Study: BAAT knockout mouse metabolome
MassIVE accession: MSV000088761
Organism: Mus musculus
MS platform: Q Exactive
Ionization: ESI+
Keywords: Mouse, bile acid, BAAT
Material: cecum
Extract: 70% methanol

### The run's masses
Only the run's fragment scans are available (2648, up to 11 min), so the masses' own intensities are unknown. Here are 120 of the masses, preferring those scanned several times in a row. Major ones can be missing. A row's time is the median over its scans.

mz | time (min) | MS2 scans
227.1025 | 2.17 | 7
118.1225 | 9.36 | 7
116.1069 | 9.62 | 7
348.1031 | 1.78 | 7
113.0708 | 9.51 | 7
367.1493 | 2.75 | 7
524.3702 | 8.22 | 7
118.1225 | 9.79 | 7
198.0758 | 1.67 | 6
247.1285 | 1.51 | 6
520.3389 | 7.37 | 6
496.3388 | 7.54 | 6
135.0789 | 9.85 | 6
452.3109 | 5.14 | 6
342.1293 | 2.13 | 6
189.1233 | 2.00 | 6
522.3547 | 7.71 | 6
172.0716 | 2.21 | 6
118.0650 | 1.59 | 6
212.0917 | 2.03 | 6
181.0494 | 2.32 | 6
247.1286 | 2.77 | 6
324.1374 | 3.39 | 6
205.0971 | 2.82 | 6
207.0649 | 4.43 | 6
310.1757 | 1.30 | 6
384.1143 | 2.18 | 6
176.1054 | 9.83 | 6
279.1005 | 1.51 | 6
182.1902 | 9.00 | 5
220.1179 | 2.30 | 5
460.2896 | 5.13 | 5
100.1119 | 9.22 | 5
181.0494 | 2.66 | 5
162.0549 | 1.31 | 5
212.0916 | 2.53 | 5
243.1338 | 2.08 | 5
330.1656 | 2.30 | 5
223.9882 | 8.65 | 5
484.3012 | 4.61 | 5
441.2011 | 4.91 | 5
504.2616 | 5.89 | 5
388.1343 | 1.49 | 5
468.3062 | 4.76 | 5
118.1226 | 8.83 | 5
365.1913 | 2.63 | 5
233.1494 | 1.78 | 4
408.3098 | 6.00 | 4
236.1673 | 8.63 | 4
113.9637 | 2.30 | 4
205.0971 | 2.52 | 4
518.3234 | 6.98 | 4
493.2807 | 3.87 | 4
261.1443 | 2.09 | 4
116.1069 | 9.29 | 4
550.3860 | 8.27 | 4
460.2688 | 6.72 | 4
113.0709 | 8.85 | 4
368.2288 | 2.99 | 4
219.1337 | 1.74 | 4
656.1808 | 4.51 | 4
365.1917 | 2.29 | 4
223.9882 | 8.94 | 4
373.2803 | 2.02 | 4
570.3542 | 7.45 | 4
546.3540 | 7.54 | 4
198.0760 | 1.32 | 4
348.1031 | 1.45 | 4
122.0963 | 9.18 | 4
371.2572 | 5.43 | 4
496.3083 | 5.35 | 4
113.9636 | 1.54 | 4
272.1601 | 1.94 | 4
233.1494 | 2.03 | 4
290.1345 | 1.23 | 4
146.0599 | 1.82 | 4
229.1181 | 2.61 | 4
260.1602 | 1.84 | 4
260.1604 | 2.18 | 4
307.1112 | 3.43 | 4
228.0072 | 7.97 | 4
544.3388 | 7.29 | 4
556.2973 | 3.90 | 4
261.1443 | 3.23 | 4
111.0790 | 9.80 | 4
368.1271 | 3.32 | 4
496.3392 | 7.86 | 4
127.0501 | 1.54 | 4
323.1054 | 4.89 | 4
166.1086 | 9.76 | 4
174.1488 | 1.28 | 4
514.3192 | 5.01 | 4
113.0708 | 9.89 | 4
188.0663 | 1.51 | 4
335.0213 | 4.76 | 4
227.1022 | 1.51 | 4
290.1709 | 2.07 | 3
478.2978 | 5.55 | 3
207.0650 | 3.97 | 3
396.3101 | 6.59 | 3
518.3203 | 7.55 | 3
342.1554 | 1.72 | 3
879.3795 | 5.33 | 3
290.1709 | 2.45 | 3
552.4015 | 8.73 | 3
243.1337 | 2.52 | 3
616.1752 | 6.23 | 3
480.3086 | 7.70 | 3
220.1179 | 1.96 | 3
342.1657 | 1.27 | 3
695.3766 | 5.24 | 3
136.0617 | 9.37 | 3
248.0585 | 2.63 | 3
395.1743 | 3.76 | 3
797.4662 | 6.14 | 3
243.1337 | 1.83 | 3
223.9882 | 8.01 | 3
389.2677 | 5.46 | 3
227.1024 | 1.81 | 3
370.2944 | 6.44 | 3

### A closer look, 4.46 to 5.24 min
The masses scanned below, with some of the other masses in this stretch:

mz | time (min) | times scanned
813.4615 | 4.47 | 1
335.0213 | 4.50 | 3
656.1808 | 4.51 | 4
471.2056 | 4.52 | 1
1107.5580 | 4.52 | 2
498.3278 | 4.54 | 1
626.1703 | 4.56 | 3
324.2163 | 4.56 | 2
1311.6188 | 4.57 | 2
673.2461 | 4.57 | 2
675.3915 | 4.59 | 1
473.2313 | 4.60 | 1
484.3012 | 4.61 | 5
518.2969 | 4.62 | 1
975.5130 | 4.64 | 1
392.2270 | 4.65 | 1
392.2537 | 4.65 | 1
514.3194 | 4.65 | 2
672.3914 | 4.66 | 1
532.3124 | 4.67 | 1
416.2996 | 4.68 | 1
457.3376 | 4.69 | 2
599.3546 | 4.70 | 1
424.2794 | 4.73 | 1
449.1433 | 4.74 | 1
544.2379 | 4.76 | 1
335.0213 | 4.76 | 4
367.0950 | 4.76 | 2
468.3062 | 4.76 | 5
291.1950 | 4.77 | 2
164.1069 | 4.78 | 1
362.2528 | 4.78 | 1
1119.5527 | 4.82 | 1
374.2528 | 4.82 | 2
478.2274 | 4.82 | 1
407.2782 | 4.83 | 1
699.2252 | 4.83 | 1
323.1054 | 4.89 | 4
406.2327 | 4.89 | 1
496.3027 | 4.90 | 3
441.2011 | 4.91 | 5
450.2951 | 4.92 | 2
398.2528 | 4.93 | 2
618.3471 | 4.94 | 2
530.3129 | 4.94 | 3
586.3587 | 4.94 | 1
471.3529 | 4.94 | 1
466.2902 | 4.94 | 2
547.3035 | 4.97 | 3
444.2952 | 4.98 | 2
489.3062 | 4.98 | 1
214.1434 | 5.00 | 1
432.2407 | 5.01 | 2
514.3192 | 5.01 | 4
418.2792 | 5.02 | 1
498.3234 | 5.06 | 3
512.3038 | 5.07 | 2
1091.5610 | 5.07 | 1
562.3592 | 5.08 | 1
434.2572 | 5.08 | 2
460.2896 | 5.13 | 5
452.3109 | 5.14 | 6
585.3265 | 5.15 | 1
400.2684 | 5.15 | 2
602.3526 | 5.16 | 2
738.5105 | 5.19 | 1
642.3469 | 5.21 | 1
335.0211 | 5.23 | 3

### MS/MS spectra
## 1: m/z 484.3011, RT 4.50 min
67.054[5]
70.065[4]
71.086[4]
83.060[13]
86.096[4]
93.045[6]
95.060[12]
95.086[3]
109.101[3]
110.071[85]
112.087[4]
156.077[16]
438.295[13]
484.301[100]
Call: C24H42N3O7+; most likely C24H41N3O7 as [M+H]+. No structure assigned. (p = 0.77). Likely class: Carboxylic acids and derivatives. This scan alone may not settle the call.
Assigned peaks: 484.301 = C24H42N3O7+ (precursor); 438.295 = C23H40N3O5+; 156.077 = C6H10N3O2+; 112.087 = C5H10N3+; 110.071 = C5H8N3+; 95.060 = C5H7N2+; 93.045 = C5H5N2+; 86.096 = C5H12N+; 83.060 = C4H7N2+; 71.086 = C5H11+; 70.065 = C4H8N+; 67.054 = C5H7+

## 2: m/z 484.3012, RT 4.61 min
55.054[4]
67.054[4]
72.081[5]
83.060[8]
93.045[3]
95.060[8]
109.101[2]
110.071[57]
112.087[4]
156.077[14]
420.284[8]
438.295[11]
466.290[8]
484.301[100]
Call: C24H42N3O7+; most likely C24H41N3O7 as [M+H]+. No structure assigned. (p = 0.77). Likely class: Carboxylic acids and derivatives. This scan alone may not settle the call.
Assigned peaks: 484.301 = C24H42N3O7+ (precursor); 466.290 = C24H40N3O6+; 438.295 = C23H40N3O5+; 420.284 = C23H38N3O4+; 156.077 = C6H10N3O2+; 112.087 = C5H10N3+; 110.071 = C5H8N3+; 109.101 = C8H13+; 95.060 = C5H7N2+; 93.045 = C5H5N2+; 83.060 = C4H7N2+; 72.081 = C4H10N+; 67.054 = C5H7+; 55.054 = C4H7+

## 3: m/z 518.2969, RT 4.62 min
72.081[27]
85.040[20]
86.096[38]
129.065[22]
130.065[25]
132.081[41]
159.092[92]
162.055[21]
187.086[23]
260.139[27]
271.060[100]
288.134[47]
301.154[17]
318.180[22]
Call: C26H40N5O6+; most likely C26H39N5O6 as [M+H]+. No structure assigned. (p = 0.96). Likely class: Polypeptides.
Assigned peaks: 318.180 = C17H24N3O3+; 301.154 = C17H21N2O3+; 288.134 = C15H18N3O3+; 271.060 = C15H11O5+; 260.139 = C14H18N3O2+; 187.086 = C11H11N2O+; 162.055 = C9H8NO2+; 159.092 = C10H11N2+; 132.081 = C9H10N+; 130.065 = C9H8N+; 129.065 = C5H9N2O2+; 86.096 = C5H12N+; 85.040 = C3H5N2O+; 72.081 = C4H10N+
Ranked candidates for C26H39N5O6 [M+H]+: CC(C)CC(NC(=O)C(NC(=O)C(Cc1c[nH]c2ccccc12)NC(=O)C(N)C(C)O)C(C)C)C(=O)O (in silico): 0.11; CCC(C)C(NC(=O)C(NC(=O)C(Cc1c[nH]c2ccccc12)NC(=O)C(N)C(C)O)C(C)C)C(=O)O (in silico): 0.06; none of these: 0.83

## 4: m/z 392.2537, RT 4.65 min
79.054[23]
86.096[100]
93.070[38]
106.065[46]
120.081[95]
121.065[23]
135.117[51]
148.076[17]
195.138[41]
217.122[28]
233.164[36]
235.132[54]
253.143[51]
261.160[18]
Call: C21H34N3O4+; most likely C21H33N3O4 as [M+H]+. No structure assigned. (p = 0.93).
Assigned peaks: 261.160 = C15H21N2O2+; 253.143 = C14H21O4+; 235.132 = C14H19O3+; 233.164 = C14H21N2O+; 217.122 = C14H17O2+; 195.138 = C12H19O2+; 148.076 = C9H10NO+; 135.117 = C10H15+; 121.065 = C8H9O+; 120.081 = C8H10N+; 106.065 = C7H8N+; 93.070 = C7H9+; 86.096 = C5H12N+; 79.054 = C6H7+

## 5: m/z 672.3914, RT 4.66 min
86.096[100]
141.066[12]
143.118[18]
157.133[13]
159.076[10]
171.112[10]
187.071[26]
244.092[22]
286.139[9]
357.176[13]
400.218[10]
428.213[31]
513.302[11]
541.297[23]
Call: C30H54N7O10+; most likely C30H53N7O10 as [M+H]+. No structure assigned. (p = 0.98).
Assigned peaks: 541.297 = C24H41N6O8+; 513.302 = C23H41N6O7+; 428.213 = C18H30N5O7+; 286.139 = C12H20N3O5+; 244.092 = C9H14N3O5+; 187.071 = C7H11N2O4+; 171.112 = C8H15N2O2+; 159.076 = C6H11N2O3+; 157.133 = C8H17N2O+; 143.118 = C7H15N2O+; 141.066 = C6H9N2O2+; 86.096 = C5H12N+

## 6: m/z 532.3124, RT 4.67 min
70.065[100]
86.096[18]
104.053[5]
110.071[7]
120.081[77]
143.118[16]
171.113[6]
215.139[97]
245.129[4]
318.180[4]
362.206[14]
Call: C27H42N5O6+; most likely C27H41N5O6 as [M+H]+. No structure assigned. (p = 0.97). Likely class: Polypeptides.
Assigned peaks: 362.206 = C19H28N3O4+; 245.129 = C14H17N2O2+; 215.139 = C10H19N2O3+; 171.113 = C8H15N2O2+; 143.118 = C7H15N2O+; 120.081 = C8H10N+; 110.071 = C5H8N3+; 86.096 = C5H12N+; 70.065 = C4H8N+
Ranked candidates for C27H41N5O6 [M+H]+: CCC(C)C(NC(=O)CN)C(=O)NC(Cc1ccccc1)C(=O)N1CCCC1C(=O)NC(C(=O)O)C(C)C (in silico): 0.18; none of these: 0.82

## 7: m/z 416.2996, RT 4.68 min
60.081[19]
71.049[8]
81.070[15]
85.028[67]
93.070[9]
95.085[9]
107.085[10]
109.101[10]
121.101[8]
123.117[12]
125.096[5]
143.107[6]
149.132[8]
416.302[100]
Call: Level 3: CAR 15:1;O2 | C22H41NO6 | [M+H]+. The places of the oxygens and of any double bond are not determined.
Assigned peaks: 416.302 = C22H42NO6+ (precursor); 149.132 = C11H17+; 143.107 = C8H15O2+; 125.096 = C8H13O+; 123.117 = C9H15+; 121.101 = C9H13+; 109.101 = C8H13+; 107.085 = C8H11+; 95.085 = C7H11+; 93.070 = C7H9+; 85.028 = C4H5O2+; 81.070 = C6H9+; 71.049 = C4H7O+; 60.081 = C3H10N+

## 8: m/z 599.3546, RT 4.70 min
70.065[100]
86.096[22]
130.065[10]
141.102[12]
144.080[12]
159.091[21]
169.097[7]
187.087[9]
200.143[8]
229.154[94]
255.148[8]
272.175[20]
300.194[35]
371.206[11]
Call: C31H47N6O6+; most likely C31H46N6O6 as [M+H]+. No structure assigned. (p = 0.96). Likely class: Polypeptides.
Assigned peaks: 371.206 = C20H27N4O3+; 272.175 = C16H22N3O+; 229.154 = C11H21N2O3+; 200.143 = C14H18N+; 187.087 = C11H11N2O+; 169.097 = C8H13N2O2+; 159.091 = C10H11N2+; 144.080 = C10H10N+; 141.102 = C7H13N2O+; 130.065 = C9H8N+; 86.096 = C5H12N+; 70.065 = C4H8N+

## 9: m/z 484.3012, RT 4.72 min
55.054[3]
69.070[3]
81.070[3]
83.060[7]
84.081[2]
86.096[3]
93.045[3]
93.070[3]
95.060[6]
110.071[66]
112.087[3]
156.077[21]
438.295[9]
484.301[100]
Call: C24H42N3O7+; most likely C24H41N3O7 as [M+H]+. No structure assigned. (p = 0.76). Likely class: Carboxylic acids and derivatives. This scan alone may not settle the call.
Assigned peaks: 484.301 = C24H42N3O7+ (precursor); 438.295 = C23H40N3O5+; 156.077 = C6H10N3O2+; 112.087 = C5H10N3+; 110.071 = C5H8N3+; 95.060 = C5H7N2+; 93.070 = C7H9+; 93.045 = C5H5N2+; 86.096 = C5H12N+; 83.060 = C4H7N2+; 81.070 = C6H9+; 69.070 = C5H9+; 55.054 = C4H7+

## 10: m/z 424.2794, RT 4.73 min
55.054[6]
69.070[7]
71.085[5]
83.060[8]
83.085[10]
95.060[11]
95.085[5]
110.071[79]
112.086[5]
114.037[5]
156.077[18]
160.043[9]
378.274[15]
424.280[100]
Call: C22H38N3O5+; most likely C22H37N3O5 as [M+H]+. No structure assigned. (p = 0.91). Likely class: Carboxylic acids and derivatives.
Assigned peaks: 424.280 = C22H38N3O5+ (precursor); 378.274 = C21H36N3O3+; 156.077 = C6H10N3O2+; 112.086 = C5H10N3+; 110.071 = C5H8N3+; 95.085 = C7H11+; 95.060 = C5H7N2+; 83.085 = C6H11+; 83.060 = C4H7N2+; 71.085 = C5H11+; 69.070 = C5H9+; 55.054 = C4H7+
Ranked candidates for C22H37N3O5 [M+H]+: O=C(O)CCCCCCCCCCCCCCC(=O)NC(Cc1cnc[nH]1)C(=O)O (in silico): 0.18; none of these: 0.82

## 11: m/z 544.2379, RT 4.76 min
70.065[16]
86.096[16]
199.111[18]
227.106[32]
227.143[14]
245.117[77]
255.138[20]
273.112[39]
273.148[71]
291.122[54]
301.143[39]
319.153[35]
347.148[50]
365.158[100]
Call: C25H38NO12+; most likely C25H34O12 as [M+NH4]+. No structure assigned. (p = 0.98).
Assigned peaks: 365.158 = C19H25O7+; 347.148 = C19H23O6+; 319.153 = C18H23O5+; 301.143 = C18H21O4+; 291.122 = C16H19O5+; 273.148 = C17H21O3+; 273.112 = C16H17O4+; 255.138 = C17H19O2+; 245.117 = C15H17O3+; 227.143 = C16H19O+; 227.106 = C15H15O2+; 199.111 = C14H15O+
Ranked candidates for C25H34O12 [M+NH4]+: C=C1CC23CC1(OC1OC(CO)C(O)C(O)C1O)CCC2C12CC(O)C(O)C(C)(C(=O)O1)C2C3C(=O)O: 0.10; Phaseolus epsilon, C=C1CC23CC1(O)CCC2C12CC(OC4OC(CO)C(O)C(O)C4O)C(O)C(C)(C(=O)O1)C2C3C(=O)O: 0.04; none of these: 0.86

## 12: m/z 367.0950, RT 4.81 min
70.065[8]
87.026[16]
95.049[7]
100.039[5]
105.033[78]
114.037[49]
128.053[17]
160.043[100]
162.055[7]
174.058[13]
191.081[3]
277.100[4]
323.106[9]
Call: C16H19N2O6S+; most likely C16H18N2O6S as [M+H]+. No structure assigned. (p = 0.99).
Assigned peaks: 323.106 = C15H19N2O4S+; 174.058 = C7H12NO2S+; 162.055 = C9H8NO2+; 160.043 = C6H10NO2S+; 128.053 = C6H10NS+; 114.037 = C5H8NS+; 105.033 = C7H5O+; 100.039 = C4H6NO2+; 95.049 = C6H7O+; 87.026 = C4H7S+; 70.065 = C4H8N+
Ranked candidates for C16H18N2O6S [M+H]+: CC1(C)SC(C(NC(=O)C(=O)c2ccccc2)C(=O)O)NC1C(=O)O (in silico): 0.15; CC1(C)SC(C(=O)C(NC(=O)c2ccccc2)C(=O)O)NC1C(=O)O (in silico): 0.05; none of these: 0.80

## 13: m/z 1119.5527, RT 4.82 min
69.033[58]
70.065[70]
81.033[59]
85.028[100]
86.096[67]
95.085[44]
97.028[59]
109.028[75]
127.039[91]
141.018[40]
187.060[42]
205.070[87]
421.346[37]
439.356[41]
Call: Small ions: 141.018 C6H5O4+, 127.039 C6H7O3+, 109.028 C6H5O2+, 97.028 C5H5O2+, 95.085 C7H11+, 86.096 C5H12N+, 85.028 C4H5O2+, 81.033 C5H5O+, 70.065 C4H8N+, 69.033 C4H5O+. Possible markers: 86.096 (leucine or isoleucine immonium), 70.065 (proline immonium).

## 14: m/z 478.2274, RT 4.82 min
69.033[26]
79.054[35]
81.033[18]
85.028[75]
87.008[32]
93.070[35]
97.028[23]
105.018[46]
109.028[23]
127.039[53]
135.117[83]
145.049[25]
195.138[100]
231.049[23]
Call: C21H36NO11+; most likely C21H32O11 as [M+NH4]+. No structure assigned. (p = 0.99).
Assigned peaks: 231.049 = C9H11O7+; 195.138 = C12H19O2+; 145.049 = C6H9O4+; 135.117 = C10H15+; 127.039 = C6H7O3+; 109.028 = C6H5O2+; 105.018 = C3H5O4+; 97.028 = C5H5O2+; 93.070 = C7H9+; 87.008 = C3H3O3+; 85.028 = C4H5O2+; 81.033 = C5H5O+; 79.054 = C6H7+; 69.033 = C4H5O+
Ranked candidates for C21H32O11 [M+NH4]+: CCC=CCC1C(CC(=O)O)CCC1OC1OC(COC(=O)CC(=O)O)C(O)C(O)C1O (in silico): 0.12; none of these: 0.88

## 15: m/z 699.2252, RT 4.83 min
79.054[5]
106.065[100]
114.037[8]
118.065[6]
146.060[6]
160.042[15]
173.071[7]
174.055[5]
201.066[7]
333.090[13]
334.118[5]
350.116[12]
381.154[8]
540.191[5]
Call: The ion is C32H39N6O8S2+. (p = 1.00).
Assigned peaks: 540.191 = C26H30N5O6S+; 201.066 = C11H9N2O2+; 174.055 = C10H8NO2+; 173.071 = C10H9N2O+; 160.042 = C6H10NO2S+; 146.060 = C9H8NO+; 118.065 = C8H8N+; 114.037 = C5H8NS+; 106.065 = C7H8N+; 79.054 = C6H7+

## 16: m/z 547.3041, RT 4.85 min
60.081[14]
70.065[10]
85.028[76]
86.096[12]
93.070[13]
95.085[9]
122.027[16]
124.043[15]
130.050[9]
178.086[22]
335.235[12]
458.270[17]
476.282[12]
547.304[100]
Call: C26H47N2O8S+; most likely C26H43NO8S as [M+NH4]+. No structure assigned. This scan alone may not settle the call. (p = 0.89).
Assigned peaks: 547.304 = C26H47N2O8S+ (precursor); 458.270 = C24H42O6S+•; 178.086 = C10H12NO2+; 130.050 = C5H8NO3+; 124.043 = C3H10NO2S+; 122.027 = C3H8NO2S+; 95.085 = C7H11+; 93.070 = C7H9+; 86.096 = C5H12N+; 85.028 = C4H5O2+; 70.065 = C4H8N+; 60.081 = C3H10N+

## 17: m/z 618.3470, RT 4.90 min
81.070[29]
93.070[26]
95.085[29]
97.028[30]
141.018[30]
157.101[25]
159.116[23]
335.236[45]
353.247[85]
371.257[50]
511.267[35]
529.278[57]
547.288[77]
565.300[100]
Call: C30H52NO12+; most likely C30H48O12 as [M+NH4]+. No structure assigned. (p = 0.96). Likely class: Steroids and steroid derivatives.
Assigned peaks: 565.300 = C30H45O10+; 547.288 = C30H43O9+; 529.278 = C30H41O8+; 335.236 = C24H31O+; 159.116 = C12H15+; 157.101 = C12H13+; 141.018 = C6H5O4+; 97.028 = C5H5O2+; 95.085 = C7H11+; 93.070 = C7H9+; 81.070 = C6H9+

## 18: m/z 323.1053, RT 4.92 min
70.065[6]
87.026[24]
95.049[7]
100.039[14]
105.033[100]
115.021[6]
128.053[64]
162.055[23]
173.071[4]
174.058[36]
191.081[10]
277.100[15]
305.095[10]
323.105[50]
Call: C15H19N2O4S+; most likely C15H18N2O4S as [M+H]+. No structure assigned. (p = 0.98).
Assigned peaks: 323.105 = C15H19N2O4S+ (precursor); 305.095 = C15H17N2O3S+; 277.100 = C14H17N2O2S+; 191.081 = C10H11N2O2+; 174.058 = C7H12NO2S+; 173.071 = C10H9N2O+; 162.055 = C9H8NO2+; 128.053 = C6H10NS+; 115.021 = C5H7OS+; 105.033 = C7H5O+; 100.039 = C4H6NO2+; 95.049 = C6H7O+; 87.026 = C4H7S+; 70.065 = C4H8N+
Ranked candidates for C15H18N2O4S [M+H]+: CC1(C)SC(CNC(=O)C(=O)c2ccccc2)NC1C(=O)O (in silico): 0.22; none of these: 0.78

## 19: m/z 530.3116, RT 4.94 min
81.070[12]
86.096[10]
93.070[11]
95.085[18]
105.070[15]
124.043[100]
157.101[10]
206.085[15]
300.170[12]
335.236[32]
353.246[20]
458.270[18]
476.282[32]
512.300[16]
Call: C27H48NO7S+; most likely C27H47NO7S as [M+H]+. No structure assigned. (p = 0.89). Likely class: Steroids and steroid derivatives.
Assigned peaks: 476.282 = C27H42NO4S+; 458.270 = C27H40NO3S+; 353.246 = C24H33O2+; 335.236 = C24H31O+; 206.085 = C8H16NO3S+; 157.101 = C12H13+; 124.043 = C3H10NO2S+; 105.070 = C8H9+; 95.085 = C7H11+; 93.070 = C7H9+; 86.096 = C5H12N+; 81.070 = C6H9+

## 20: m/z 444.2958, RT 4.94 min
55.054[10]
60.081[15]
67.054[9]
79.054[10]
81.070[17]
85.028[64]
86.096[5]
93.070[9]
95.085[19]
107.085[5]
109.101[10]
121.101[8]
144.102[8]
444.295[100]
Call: Tentatively the lipid CAR 16:2;O3 (C23H41NO7, [M+H]+). (p = 0.85).
Assigned peaks: 444.295 = C23H42NO7+ (precursor); 144.102 = C7H14NO2+; 121.101 = C9H13+; 109.101 = C8H13+; 107.085 = C8H11+; 95.085 = C7H11+; 93.070 = C7H9+; 86.096 = C5H12N+; 85.028 = C4H5O2+; 81.070 = C6H9+; 79.054 = C6H7+; 67.054 = C5H7+; 60.081 = C3H10N+; 55.054 = C4H7+

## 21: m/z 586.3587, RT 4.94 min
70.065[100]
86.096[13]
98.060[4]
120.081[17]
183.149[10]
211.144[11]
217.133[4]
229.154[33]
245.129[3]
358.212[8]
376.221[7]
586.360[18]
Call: C31H48N5O6+; most likely C31H47N5O6 as [M+H]+. No structure assigned. (p = 0.99). Likely class: Polypeptides.
Assigned peaks: 586.360 = C31H48N5O6+ (precursor); 376.221 = C20H30N3O4+; 358.212 = C20H28N3O3+; 229.154 = C11H21N2O3+; 217.133 = C13H17N2O+; 211.144 = C11H19N2O2+; 183.149 = C10H19N2O+; 120.081 = C8H10N+; 86.096 = C5H12N+; 70.065 = C4H8N+

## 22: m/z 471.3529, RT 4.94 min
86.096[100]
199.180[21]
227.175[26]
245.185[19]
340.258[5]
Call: C24H47N4O5+; most likely C24H46N4O5 as [M+H]+. No structure assigned. (p = 0.99).
Assigned peaks: 340.258 = C18H34N3O3+; 245.185 = C12H25N2O3+; 227.175 = C12H23N2O2+; 199.180 = C11H23N2O+; 86.096 = C5H12N+

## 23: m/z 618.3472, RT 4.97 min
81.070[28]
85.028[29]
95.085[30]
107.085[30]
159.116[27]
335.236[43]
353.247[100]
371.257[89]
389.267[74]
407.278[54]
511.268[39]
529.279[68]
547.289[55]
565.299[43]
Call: C30H52NO12+; most likely C30H48O12 as [M+NH4]+. No structure assigned. (p = 0.97). Likely class: Steroids and steroid derivatives.
Assigned peaks: 565.299 = C30H45O10+; 547.289 = C30H43O9+; 529.279 = C30H41O8+; 407.278 = C24H39O5+; 389.267 = C24H37O4+; 335.236 = C24H31O+; 159.116 = C12H15+; 107.085 = C8H11+; 95.085 = C7H11+; 85.028 = C4H5O2+; 81.070 = C6H9+

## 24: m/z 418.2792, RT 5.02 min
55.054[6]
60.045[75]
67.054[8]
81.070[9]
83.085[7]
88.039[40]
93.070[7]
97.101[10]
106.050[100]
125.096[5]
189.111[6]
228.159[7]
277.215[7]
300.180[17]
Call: C21H40NO7+; most likely C21H39NO7 as [M+H]+. No structure assigned. (p = 0.98).
Assigned peaks: 300.180 = C15H26NO5+; 277.215 = C18H29O2+; 228.159 = C12H22NO3+; 189.111 = C9H17O4+; 125.096 = C8H13O+; 106.050 = C3H8NO3+; 97.101 = C7H13+; 93.070 = C7H9+; 88.039 = C3H6NO2+; 83.085 = C6H11+; 81.070 = C6H9+; 67.054 = C5H7+; 60.045 = C2H6NO+; 55.054 = C4H7+

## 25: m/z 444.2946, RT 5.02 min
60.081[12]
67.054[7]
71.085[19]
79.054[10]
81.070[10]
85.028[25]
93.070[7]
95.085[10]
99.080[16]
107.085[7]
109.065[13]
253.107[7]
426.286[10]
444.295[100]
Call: Best ion formula, uncertain: C23H42NO7+. (p = 0.81). Likely class: Fatty Acyls.
Assigned peaks: 444.295 = C23H42NO7+ (precursor); 426.286 = C23H40NO6+; 109.065 = C7H9O+; 107.085 = C8H11+; 99.080 = C6H11O+; 95.085 = C7H11+; 93.070 = C7H9+; 85.028 = C4H5O2+; 81.070 = C6H9+; 79.054 = C6H7+; 71.085 = C5H11+; 67.054 = C5H7+; 60.081 = C3H10N+

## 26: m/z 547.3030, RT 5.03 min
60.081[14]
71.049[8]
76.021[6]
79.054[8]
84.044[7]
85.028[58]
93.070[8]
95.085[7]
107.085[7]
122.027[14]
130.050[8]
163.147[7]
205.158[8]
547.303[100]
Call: C26H47N2O8S+; most likely C26H43NO8S as [M+NH4]+. No structure assigned. This scan alone may not settle the call. (p = 0.88).
Assigned peaks: 547.303 = C26H47N2O8S+ (precursor); 205.158 = C14H21O+; 163.147 = C12H19+; 130.050 = C5H8NO3+; 122.027 = C3H8NO2S+; 107.085 = C8H11+; 95.085 = C7H11+; 93.070 = C7H9+; 85.028 = C4H5O2+; 84.044 = C4H6NO+; 79.054 = C6H7+; 76.021 = C2H6NS+; 71.049 = C4H7O+; 60.081 = C3H10N+

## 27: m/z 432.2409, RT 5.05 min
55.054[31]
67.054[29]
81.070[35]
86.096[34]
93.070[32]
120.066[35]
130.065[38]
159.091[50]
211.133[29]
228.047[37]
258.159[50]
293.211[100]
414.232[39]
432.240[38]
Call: Best ion formula, uncertain: C21H38NO6S+. This scan alone may not settle the call. (p = 0.72).
Assigned peaks: 432.240 = C21H38NO6S+ (precursor); 414.232 = C21H36NO5S+; 293.211 = C18H29O3+; 228.047 = C13H10NOS+; 211.133 = C12H19O3+; 130.065 = C9H8N+; 120.066 = C4H10NO3+; 93.070 = C7H9+; 86.096 = C5H12N+; 81.070 = C6H9+; 67.054 = C5H7+; 55.054 = C4H7+

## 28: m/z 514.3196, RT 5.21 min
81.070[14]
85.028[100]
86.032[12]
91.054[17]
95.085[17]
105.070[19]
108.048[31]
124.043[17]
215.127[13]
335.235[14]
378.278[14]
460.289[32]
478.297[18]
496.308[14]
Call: C27H48NO6S+; most likely C27H47NO6S as [M+H]+. No structure assigned. (p = 0.88). Likely class: Steroids and steroid derivatives.
Assigned peaks: 496.308 = C27H46NO5S+; 478.297 = C27H44NO4S+; 460.289 = C27H42NO3S+; 378.278 = C26H36NO+; 335.235 = C24H31O+; 215.127 = C11H19O4+; 124.043 = C3H10NO2S+; 108.048 = C3H10NOS+; 105.070 = C8H9+; 95.085 = C7H11+; 91.054 = C7H7+; 85.028 = C4H5O2+; 81.070 = C6H9+

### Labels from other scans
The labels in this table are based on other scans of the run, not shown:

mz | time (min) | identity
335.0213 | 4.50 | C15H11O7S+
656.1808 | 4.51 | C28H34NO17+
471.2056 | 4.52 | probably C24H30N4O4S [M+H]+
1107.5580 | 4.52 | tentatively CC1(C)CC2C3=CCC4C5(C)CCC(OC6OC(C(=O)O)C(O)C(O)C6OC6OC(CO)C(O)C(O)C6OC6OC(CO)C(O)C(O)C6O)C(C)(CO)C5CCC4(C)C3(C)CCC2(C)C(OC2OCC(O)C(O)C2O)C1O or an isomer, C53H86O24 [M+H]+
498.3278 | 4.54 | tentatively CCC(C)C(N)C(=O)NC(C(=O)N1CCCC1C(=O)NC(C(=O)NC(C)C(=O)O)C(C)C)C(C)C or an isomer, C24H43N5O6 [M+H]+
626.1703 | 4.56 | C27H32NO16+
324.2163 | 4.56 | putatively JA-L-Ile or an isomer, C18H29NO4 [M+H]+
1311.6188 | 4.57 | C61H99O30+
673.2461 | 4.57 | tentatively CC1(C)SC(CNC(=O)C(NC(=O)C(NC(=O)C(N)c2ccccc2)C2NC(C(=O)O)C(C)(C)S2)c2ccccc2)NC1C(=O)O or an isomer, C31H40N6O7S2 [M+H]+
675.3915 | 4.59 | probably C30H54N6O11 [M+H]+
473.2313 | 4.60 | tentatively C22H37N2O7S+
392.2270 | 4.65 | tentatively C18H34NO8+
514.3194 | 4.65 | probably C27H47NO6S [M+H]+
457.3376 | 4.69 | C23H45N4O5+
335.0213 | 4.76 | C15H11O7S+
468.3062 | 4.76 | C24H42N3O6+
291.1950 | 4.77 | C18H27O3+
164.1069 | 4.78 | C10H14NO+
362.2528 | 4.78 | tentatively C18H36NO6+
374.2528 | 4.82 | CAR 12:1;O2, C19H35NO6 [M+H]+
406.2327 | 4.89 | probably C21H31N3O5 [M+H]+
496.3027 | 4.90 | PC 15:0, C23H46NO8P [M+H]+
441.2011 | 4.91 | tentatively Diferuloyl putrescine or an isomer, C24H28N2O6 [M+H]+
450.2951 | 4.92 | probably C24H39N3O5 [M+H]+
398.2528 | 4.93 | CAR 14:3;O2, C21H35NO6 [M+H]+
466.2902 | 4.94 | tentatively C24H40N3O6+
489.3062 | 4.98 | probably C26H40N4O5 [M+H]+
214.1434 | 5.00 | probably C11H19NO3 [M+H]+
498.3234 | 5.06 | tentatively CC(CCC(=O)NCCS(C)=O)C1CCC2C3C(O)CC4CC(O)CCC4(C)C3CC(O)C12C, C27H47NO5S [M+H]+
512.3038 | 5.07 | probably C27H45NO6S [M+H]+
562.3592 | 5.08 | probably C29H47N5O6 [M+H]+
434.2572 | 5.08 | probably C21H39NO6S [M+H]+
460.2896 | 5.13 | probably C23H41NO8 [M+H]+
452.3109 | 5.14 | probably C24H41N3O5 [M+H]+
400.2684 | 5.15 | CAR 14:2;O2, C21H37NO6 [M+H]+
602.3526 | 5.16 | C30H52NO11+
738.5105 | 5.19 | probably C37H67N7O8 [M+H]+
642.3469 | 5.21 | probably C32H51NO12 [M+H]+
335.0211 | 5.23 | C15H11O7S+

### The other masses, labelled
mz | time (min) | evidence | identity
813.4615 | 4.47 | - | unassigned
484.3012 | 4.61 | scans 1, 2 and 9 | probably C24H41N3O7 [M+H]+
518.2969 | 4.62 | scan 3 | probably C26H39N5O6 [M+H]+
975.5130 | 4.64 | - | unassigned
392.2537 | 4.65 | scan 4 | probably C21H33N3O4 [M+H]+
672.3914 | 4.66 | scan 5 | probably C30H53N7O10 [M+H]+
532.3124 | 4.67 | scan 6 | probably C27H41N5O6 [M+H]+
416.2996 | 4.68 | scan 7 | CAR 15:1;O2, C22H41NO6 [M+H]+
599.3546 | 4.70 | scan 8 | probably C31H46N6O6 [M+H]+
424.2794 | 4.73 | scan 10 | probably C22H37N3O5 [M+H]+
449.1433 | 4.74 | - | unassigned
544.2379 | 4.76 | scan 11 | probably C25H34O12 [M+NH4]+
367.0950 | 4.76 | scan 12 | probably C16H18N2O6S [M+H]+
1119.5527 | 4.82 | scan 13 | unassigned
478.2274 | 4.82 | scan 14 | probably C21H32O11 [M+NH4]+
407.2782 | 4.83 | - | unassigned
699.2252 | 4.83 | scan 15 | C32H39N6O8S2+
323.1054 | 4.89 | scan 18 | probably C15H18N2O4S [M+H]+
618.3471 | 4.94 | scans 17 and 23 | probably C30H48O12 [M+NH4]+
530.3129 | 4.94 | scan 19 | probably C27H47NO7S [M+H]+
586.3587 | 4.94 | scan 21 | probably C31H47N5O6 [M+H]+
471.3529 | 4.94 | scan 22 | probably C24H46N4O5 [M+H]+
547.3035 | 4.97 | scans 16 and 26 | probably C26H43NO8S [M+NH4]+
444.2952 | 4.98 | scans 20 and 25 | tentatively CAR 16:2;O3, C23H41NO7 [M+H]+
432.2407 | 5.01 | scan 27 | tentatively C21H38NO6S+
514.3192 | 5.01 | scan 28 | probably C27H47NO6S [M+H]+
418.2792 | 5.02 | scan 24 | probably C21H39NO7 [M+H]+
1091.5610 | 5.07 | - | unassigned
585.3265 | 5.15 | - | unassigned